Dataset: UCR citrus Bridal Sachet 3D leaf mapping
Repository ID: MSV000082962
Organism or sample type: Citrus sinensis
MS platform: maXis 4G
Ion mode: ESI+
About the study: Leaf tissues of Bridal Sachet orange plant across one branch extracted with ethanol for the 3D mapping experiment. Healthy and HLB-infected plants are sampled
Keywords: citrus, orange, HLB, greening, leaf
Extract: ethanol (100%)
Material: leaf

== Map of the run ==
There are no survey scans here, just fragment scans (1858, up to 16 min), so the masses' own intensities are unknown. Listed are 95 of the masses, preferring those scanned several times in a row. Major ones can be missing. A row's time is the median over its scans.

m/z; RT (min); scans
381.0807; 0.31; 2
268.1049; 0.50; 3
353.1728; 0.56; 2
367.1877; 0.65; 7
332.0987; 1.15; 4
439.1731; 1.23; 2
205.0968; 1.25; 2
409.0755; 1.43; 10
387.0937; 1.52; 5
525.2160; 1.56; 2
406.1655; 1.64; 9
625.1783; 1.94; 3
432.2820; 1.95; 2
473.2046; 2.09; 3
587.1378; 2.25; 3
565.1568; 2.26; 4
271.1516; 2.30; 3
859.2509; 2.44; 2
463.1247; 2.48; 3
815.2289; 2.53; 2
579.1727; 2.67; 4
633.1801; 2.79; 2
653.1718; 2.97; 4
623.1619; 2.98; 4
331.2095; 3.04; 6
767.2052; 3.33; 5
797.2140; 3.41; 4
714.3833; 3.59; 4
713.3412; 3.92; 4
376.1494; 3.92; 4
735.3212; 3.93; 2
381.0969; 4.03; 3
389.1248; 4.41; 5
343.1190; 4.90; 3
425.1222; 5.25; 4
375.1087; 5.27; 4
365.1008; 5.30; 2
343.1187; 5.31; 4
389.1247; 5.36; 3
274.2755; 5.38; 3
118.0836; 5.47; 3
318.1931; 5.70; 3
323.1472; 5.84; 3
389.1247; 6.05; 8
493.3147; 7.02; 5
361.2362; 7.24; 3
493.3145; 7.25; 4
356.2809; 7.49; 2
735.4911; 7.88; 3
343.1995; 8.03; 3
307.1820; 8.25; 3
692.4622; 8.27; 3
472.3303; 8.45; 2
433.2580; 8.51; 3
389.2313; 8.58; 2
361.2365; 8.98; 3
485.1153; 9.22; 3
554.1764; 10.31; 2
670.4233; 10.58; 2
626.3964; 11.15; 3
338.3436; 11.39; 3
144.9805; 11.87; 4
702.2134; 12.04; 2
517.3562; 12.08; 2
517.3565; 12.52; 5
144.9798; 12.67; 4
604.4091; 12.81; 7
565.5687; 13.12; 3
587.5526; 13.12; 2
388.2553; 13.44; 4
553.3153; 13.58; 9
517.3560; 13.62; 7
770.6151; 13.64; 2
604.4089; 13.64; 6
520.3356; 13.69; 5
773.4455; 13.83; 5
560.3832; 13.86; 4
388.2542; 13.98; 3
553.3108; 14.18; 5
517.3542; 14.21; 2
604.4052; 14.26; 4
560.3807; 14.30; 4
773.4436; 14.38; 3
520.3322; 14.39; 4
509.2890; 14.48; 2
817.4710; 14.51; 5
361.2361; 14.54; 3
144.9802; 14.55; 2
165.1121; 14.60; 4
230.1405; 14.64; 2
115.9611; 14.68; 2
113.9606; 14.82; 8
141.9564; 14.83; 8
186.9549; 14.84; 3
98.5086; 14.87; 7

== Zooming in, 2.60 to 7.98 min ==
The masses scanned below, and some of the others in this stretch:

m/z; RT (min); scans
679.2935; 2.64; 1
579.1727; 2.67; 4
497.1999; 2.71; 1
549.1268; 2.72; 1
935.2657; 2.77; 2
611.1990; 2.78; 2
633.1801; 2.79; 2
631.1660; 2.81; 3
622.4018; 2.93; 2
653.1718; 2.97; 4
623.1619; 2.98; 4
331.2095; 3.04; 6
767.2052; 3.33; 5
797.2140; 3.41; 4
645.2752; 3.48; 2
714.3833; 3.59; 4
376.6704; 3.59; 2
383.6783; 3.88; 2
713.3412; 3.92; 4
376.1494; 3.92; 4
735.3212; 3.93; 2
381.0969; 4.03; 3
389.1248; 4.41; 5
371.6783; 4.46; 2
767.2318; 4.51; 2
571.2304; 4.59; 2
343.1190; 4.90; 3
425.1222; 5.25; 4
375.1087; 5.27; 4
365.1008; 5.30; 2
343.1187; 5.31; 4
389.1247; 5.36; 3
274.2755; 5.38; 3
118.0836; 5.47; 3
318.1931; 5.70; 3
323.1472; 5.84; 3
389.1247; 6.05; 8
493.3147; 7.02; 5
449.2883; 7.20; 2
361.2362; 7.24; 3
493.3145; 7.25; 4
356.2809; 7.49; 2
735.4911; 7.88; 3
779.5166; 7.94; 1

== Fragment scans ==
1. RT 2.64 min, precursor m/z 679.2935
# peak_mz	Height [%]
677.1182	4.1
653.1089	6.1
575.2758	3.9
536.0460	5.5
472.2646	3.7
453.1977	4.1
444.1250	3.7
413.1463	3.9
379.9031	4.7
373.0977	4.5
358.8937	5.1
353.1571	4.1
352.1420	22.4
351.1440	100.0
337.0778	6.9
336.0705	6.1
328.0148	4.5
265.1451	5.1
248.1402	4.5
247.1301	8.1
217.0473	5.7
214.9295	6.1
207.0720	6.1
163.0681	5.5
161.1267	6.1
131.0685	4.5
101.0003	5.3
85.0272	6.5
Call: Tentative composition C32H48NaO14+.

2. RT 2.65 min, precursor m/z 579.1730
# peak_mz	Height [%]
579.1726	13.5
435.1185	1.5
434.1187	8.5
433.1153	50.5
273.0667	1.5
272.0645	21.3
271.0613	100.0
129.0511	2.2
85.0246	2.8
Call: Tentatively Isorhoifolin, CC1OC(OCC2OC(Oc3cc(O)c4c(=O)cc(-c5ccc(O)cc5)oc4c3)C(O)C(O)C2O)C(O)C(O)C1O or a related isomer (C27H30O14, [M+H]+).

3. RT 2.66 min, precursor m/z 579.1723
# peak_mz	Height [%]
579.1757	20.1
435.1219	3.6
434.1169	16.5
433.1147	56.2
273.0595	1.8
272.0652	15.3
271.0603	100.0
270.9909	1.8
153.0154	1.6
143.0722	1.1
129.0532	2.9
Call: Tentatively Isorhoifolin, CC1OC(OCC2OC(Oc3cc(O)c4c(=O)cc(-c5ccc(O)cc5)oc4c3)C(O)C(O)C2O)C(O)C(O)C1O or a related isomer (C27H30O14, [M+H]+).

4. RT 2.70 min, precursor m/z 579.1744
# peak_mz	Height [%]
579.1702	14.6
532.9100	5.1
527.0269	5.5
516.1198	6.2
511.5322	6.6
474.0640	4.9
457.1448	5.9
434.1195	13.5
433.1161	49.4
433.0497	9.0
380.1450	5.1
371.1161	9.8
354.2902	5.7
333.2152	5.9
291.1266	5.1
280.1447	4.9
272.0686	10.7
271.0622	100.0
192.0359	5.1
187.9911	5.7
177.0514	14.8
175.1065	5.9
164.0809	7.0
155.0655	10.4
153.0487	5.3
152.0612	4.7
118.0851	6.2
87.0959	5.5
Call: Likely formula C27H30O14 ([M+H]+, ion C27H31O14+).

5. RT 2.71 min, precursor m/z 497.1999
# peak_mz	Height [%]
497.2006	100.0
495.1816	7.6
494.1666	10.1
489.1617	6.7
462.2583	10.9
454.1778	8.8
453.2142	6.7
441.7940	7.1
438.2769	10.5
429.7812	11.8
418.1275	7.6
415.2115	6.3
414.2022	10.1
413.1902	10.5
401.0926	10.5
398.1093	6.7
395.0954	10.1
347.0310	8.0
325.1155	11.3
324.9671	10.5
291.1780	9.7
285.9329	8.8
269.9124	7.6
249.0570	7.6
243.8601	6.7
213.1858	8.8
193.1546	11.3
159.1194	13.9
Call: The ion is C22H34NaO11+. This ion alone may not settle the call.

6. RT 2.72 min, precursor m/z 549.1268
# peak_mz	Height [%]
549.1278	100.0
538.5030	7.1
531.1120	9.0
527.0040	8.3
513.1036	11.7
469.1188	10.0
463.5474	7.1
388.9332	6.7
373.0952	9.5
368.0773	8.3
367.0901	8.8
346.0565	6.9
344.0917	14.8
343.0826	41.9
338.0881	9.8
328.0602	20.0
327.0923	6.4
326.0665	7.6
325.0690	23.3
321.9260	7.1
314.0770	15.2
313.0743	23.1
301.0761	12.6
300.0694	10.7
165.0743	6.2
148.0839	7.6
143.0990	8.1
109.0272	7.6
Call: The ion is C25H25O14+. This scan alone may not settle the call.

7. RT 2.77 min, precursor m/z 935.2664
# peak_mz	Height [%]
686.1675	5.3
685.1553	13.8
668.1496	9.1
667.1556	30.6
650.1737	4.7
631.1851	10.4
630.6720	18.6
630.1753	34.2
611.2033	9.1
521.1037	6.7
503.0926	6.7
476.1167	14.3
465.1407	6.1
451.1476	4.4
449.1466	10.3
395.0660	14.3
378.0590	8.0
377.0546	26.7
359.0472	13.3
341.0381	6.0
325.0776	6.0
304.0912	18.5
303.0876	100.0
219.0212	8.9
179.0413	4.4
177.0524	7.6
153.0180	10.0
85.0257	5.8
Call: Likely formula C39H50O26 ([M+H]+, ion C39H51O26+).

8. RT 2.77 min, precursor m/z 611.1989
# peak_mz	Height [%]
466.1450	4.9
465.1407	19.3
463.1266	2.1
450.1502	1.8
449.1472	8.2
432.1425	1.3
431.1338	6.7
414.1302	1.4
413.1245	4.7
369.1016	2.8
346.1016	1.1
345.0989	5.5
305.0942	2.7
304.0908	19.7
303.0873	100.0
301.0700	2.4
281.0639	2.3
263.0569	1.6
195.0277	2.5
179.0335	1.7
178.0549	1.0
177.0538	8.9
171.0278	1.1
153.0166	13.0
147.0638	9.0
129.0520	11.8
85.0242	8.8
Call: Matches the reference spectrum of Hesperidin. Formula C28H34O15, ion [M+H]+, structure COc1ccc(C2CC(=O)c3c(O)cc(OC4OC(COC5OC(C)C(O)C(O)C5O)C(O)C(O)C4O)cc3O2)cc1O. The spectrum does not separate it from 7-[(2-O-alpha-L-Rhamnopyranosyl-beta-D-glucopyranosyl)oxy]-4',5-dihydroxy-3'-methoxyflavanone (COc1cc(C2CC(=O)c3c(O)cc(OC4OC(CO)C(O)C(O)C4OC4OC(C)C(O)C(O)C4O)cc3O2)ccc1O).

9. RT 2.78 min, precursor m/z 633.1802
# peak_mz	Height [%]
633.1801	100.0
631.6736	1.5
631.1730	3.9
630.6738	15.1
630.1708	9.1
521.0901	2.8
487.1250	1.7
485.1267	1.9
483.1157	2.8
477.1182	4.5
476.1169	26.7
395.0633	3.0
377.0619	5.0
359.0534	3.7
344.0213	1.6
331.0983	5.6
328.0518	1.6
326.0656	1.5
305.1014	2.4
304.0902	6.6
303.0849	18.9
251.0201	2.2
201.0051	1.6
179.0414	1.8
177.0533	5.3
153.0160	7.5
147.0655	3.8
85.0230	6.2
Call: Comes out with scan 8, and together they fit one molecule, C28H34O15, as [M+H]+ there and [M+Na]+ here. That would make the ion C28H34NaO15+.
Possible structures for C28H34O15 [M+Na]+ (probability):
Clematin, COc1cc(C2CC(=O)c3c(O)cc(OC4OC(COC5OC(C)C(O)C(O)C5O)C(O)C(O)C4O)cc3O2)ccc1O, p=7%
Hesperidin, COc1ccc(C2CC(=O)c3c(O)cc(OC4OC(COC5OC(C)C(O)C(O)C5O)C(O)C(O)C4O)cc3O2)cc1O, p=6%
Neohesperidin, COc1ccc(C2CC(=O)c3c(O)cc(OC4OC(CO)C(O)C(O)C4OC4OC(C)C(O)C(O)C4O)cc3O2)cc1O, p=3%
something else, p=84%

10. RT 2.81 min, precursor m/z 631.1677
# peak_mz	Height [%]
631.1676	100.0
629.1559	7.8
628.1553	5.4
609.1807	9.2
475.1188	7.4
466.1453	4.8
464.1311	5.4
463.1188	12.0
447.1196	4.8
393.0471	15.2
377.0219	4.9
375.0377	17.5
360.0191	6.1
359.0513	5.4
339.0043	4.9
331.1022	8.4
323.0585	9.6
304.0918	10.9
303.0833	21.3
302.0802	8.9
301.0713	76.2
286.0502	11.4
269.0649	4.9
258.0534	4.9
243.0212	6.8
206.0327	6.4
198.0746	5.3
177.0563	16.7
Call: Tentatively Diosmin, COc1ccc(-c2cc(=O)c3c(O)cc(OC4OC(COC5OC(C)C(O)C(O)C5O)C(O)C(O)C4O)cc3o2)cc1O or a related isomer (C28H32O15, [M+Na]+). This scan alone may not settle the call.
Possible structures for C28H32O15 [M+Na]+ (probability):
Diosmin, COc1ccc(-c2cc(=O)c3c(O)cc(OC4OC(COC5OC(C)C(O)C(O)C5O)C(O)C(O)C4O)cc3o2)cc1O, p=7%
COc1ccc(-c2cc(=O)c3c(O)cc(OC4OCC(O)(COC5OC(C)C(O)C(O)C5O)C(O)C4O)cc3o2)cc1O, p=6%
COc1ccc(-c2cc(=O)c3c(O)cc(OC4OC(COC5OC(C)C(O)C(O)C5O)C(O)C(O)C4O)c(O)c3o2)cc1, p=4%
COc1ccc(-c2cc(=O)c3c(O)cc(OC4OC(COC5CC(O)C(O)C(CO)O5)C(O)C(O)C4O)cc3o2)cc1O, p=3%
something else, p=80%

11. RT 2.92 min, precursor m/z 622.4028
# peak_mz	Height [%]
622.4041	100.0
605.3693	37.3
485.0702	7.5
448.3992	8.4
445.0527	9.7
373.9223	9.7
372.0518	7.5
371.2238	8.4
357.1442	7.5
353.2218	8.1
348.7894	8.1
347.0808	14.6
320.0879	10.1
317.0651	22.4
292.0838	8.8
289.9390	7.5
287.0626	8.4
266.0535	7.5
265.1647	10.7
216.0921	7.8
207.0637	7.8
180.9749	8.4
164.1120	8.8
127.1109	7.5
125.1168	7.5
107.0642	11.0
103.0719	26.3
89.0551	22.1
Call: Tentative composition C27H60NO14+. This scan alone may not settle the call.

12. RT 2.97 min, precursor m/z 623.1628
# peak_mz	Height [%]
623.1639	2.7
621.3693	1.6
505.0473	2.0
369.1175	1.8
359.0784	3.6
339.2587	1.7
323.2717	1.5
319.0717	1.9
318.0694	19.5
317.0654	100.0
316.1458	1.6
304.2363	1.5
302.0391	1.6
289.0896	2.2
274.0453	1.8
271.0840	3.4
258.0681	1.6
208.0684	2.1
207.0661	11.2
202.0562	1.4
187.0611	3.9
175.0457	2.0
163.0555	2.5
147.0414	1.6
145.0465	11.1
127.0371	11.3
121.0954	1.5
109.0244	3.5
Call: Tentatively COc1cc(-c2oc3cc(O)cc(O)c3c(=O)c2OC2OC(COC(=O)CC(C)(O)CC(=O)O)C(O)C(O)C2O)ccc1O or a related isomer (C28H30O16, [M+H]+).

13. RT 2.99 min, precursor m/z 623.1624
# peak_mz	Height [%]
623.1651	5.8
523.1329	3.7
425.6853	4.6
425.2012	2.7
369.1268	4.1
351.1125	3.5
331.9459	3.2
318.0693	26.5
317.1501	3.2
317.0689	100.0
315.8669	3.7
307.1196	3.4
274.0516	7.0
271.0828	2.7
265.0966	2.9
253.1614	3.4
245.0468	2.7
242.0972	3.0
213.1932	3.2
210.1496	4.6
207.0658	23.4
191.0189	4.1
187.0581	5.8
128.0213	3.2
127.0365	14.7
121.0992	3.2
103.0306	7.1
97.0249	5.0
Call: The ion is C28H31O16+. This scan alone may not settle the call.

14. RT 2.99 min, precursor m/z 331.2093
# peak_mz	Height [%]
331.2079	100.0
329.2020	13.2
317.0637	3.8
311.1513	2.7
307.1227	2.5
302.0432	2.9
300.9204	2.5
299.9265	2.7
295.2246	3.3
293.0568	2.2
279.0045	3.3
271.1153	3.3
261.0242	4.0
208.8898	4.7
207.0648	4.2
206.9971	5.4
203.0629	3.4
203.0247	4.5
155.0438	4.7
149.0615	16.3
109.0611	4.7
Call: The ion is C15H32NaO6+. This ion alone may not settle the call.

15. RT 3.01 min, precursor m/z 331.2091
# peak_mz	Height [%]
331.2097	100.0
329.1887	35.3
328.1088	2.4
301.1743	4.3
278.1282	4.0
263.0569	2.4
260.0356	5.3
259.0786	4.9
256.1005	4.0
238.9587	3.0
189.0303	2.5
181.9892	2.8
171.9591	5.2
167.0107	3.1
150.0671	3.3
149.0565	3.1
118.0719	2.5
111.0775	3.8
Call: The ion is C15H32NaO6+. This ion alone may not settle the call.

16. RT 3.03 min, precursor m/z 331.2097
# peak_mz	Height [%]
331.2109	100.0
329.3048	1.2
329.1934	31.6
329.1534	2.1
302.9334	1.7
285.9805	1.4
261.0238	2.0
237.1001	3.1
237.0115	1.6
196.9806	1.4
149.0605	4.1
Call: Tentative composition C15H32NaO6+. This ion alone may not settle the call.

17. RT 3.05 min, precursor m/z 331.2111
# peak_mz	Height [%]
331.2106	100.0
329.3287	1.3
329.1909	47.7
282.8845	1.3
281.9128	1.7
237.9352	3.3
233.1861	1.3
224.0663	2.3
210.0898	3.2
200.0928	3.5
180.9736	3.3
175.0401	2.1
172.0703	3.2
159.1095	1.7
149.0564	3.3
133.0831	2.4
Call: Tentative composition C15H32NaO6+. This ion alone may not settle the call.

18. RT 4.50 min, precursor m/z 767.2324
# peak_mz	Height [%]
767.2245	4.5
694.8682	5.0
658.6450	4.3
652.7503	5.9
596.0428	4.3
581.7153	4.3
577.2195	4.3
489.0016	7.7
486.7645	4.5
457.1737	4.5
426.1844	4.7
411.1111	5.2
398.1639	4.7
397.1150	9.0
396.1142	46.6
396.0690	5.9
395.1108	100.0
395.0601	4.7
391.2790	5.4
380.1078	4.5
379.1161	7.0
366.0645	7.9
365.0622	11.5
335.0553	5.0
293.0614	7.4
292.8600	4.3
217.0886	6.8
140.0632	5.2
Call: The ion is C40H40NaO14+. This scan alone may not settle the call.

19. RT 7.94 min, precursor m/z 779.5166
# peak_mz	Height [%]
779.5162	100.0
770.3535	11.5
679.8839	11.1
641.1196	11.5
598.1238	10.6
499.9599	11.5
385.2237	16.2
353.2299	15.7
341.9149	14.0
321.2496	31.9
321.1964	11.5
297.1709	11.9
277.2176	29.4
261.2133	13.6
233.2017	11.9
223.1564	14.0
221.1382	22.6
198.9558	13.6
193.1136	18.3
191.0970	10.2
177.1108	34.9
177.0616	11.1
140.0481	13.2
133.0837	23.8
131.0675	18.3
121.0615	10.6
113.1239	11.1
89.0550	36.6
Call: Tentative composition C40H75O14+. This ion alone may not settle the call. Much of the strong signal is not assigned to this ion.

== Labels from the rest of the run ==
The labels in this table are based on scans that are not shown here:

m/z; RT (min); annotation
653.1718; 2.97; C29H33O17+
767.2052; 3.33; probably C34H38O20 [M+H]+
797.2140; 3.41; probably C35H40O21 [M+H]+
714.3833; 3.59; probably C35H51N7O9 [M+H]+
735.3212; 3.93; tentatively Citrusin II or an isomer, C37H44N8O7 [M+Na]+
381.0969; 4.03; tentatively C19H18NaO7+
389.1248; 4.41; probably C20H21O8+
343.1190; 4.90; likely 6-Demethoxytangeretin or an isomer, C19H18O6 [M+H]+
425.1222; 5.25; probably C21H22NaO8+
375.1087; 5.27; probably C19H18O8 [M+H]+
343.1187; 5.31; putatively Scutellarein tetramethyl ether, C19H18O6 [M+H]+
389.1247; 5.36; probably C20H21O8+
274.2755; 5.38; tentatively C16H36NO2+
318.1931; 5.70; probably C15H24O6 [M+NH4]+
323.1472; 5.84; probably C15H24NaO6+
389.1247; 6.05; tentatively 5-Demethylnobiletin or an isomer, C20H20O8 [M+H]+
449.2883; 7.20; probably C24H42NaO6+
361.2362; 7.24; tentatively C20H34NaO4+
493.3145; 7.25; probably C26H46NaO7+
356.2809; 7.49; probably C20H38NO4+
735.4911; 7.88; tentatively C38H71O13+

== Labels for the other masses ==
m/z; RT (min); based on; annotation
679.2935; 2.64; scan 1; tentatively C32H48NaO14+
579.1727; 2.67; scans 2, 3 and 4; tentatively Isorhoifolin or an isomer, C27H30O14 [M+H]+
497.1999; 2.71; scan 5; probably C22H34NaO11+
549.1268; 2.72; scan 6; probably C25H25O14+
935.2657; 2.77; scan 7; probably C39H50O26 [M+H]+
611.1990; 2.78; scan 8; putatively Hesperidin or an isomer, C28H34O15 [M+H]+
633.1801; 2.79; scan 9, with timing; probably [M+Na]+ of the molecule that gives 611.1990 (putatively Hesperidin or an isomer)
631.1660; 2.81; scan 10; tentatively Diosmin or an isomer, C28H32O15 [M+Na]+
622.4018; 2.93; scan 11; tentatively C27H60NO14+, in a PEG-type series, so probably a contaminant
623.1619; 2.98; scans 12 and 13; tentatively COc1cc(-c2oc3cc(O)cc(O)c3c(=O)c2OC2OC(COC(=O)CC(C)(O)CC(=O)O)C(O)C(O)C2O)ccc1O or an isomer, C28H30O16 [M+H]+
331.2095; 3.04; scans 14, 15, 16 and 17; probably C15H32NaO6+
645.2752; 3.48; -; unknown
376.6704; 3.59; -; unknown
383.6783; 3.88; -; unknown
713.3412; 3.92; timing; probably [M+H]+ of the molecule that gives 735.3212 (tentatively Citrusin II or an isomer)
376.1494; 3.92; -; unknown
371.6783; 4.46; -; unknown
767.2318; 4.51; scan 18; probably C40H40NaO14+
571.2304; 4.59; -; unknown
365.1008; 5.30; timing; probably [M+Na]+ of the molecule that gives 343.1187 (putatively Scutellarein tetramethyl ether)
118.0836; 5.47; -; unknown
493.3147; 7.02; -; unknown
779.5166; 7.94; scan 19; tentatively C40H75O14+ (the spectrum may be mixed)

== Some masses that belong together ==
- At 2.78 min, 2 masses probably come from one molecule, putatively Hesperidin or an isomer (C28H34O15): 611.1990 [M+H]+ and 633.1801 [M+Na]+.
- At 3.93 min, 2 masses probably come from one molecule, tentatively Citrusin II or an isomer (C37H44N8O7): 735.3212 [M+Na]+ and 713.3412 [M+H]+.
- At 5.31 min, 2 masses probably come from one molecule, putatively Scutellarein tetramethyl ether (C19H18O6): 343.1187 [M+H]+ and 365.1008 [M+Na]+.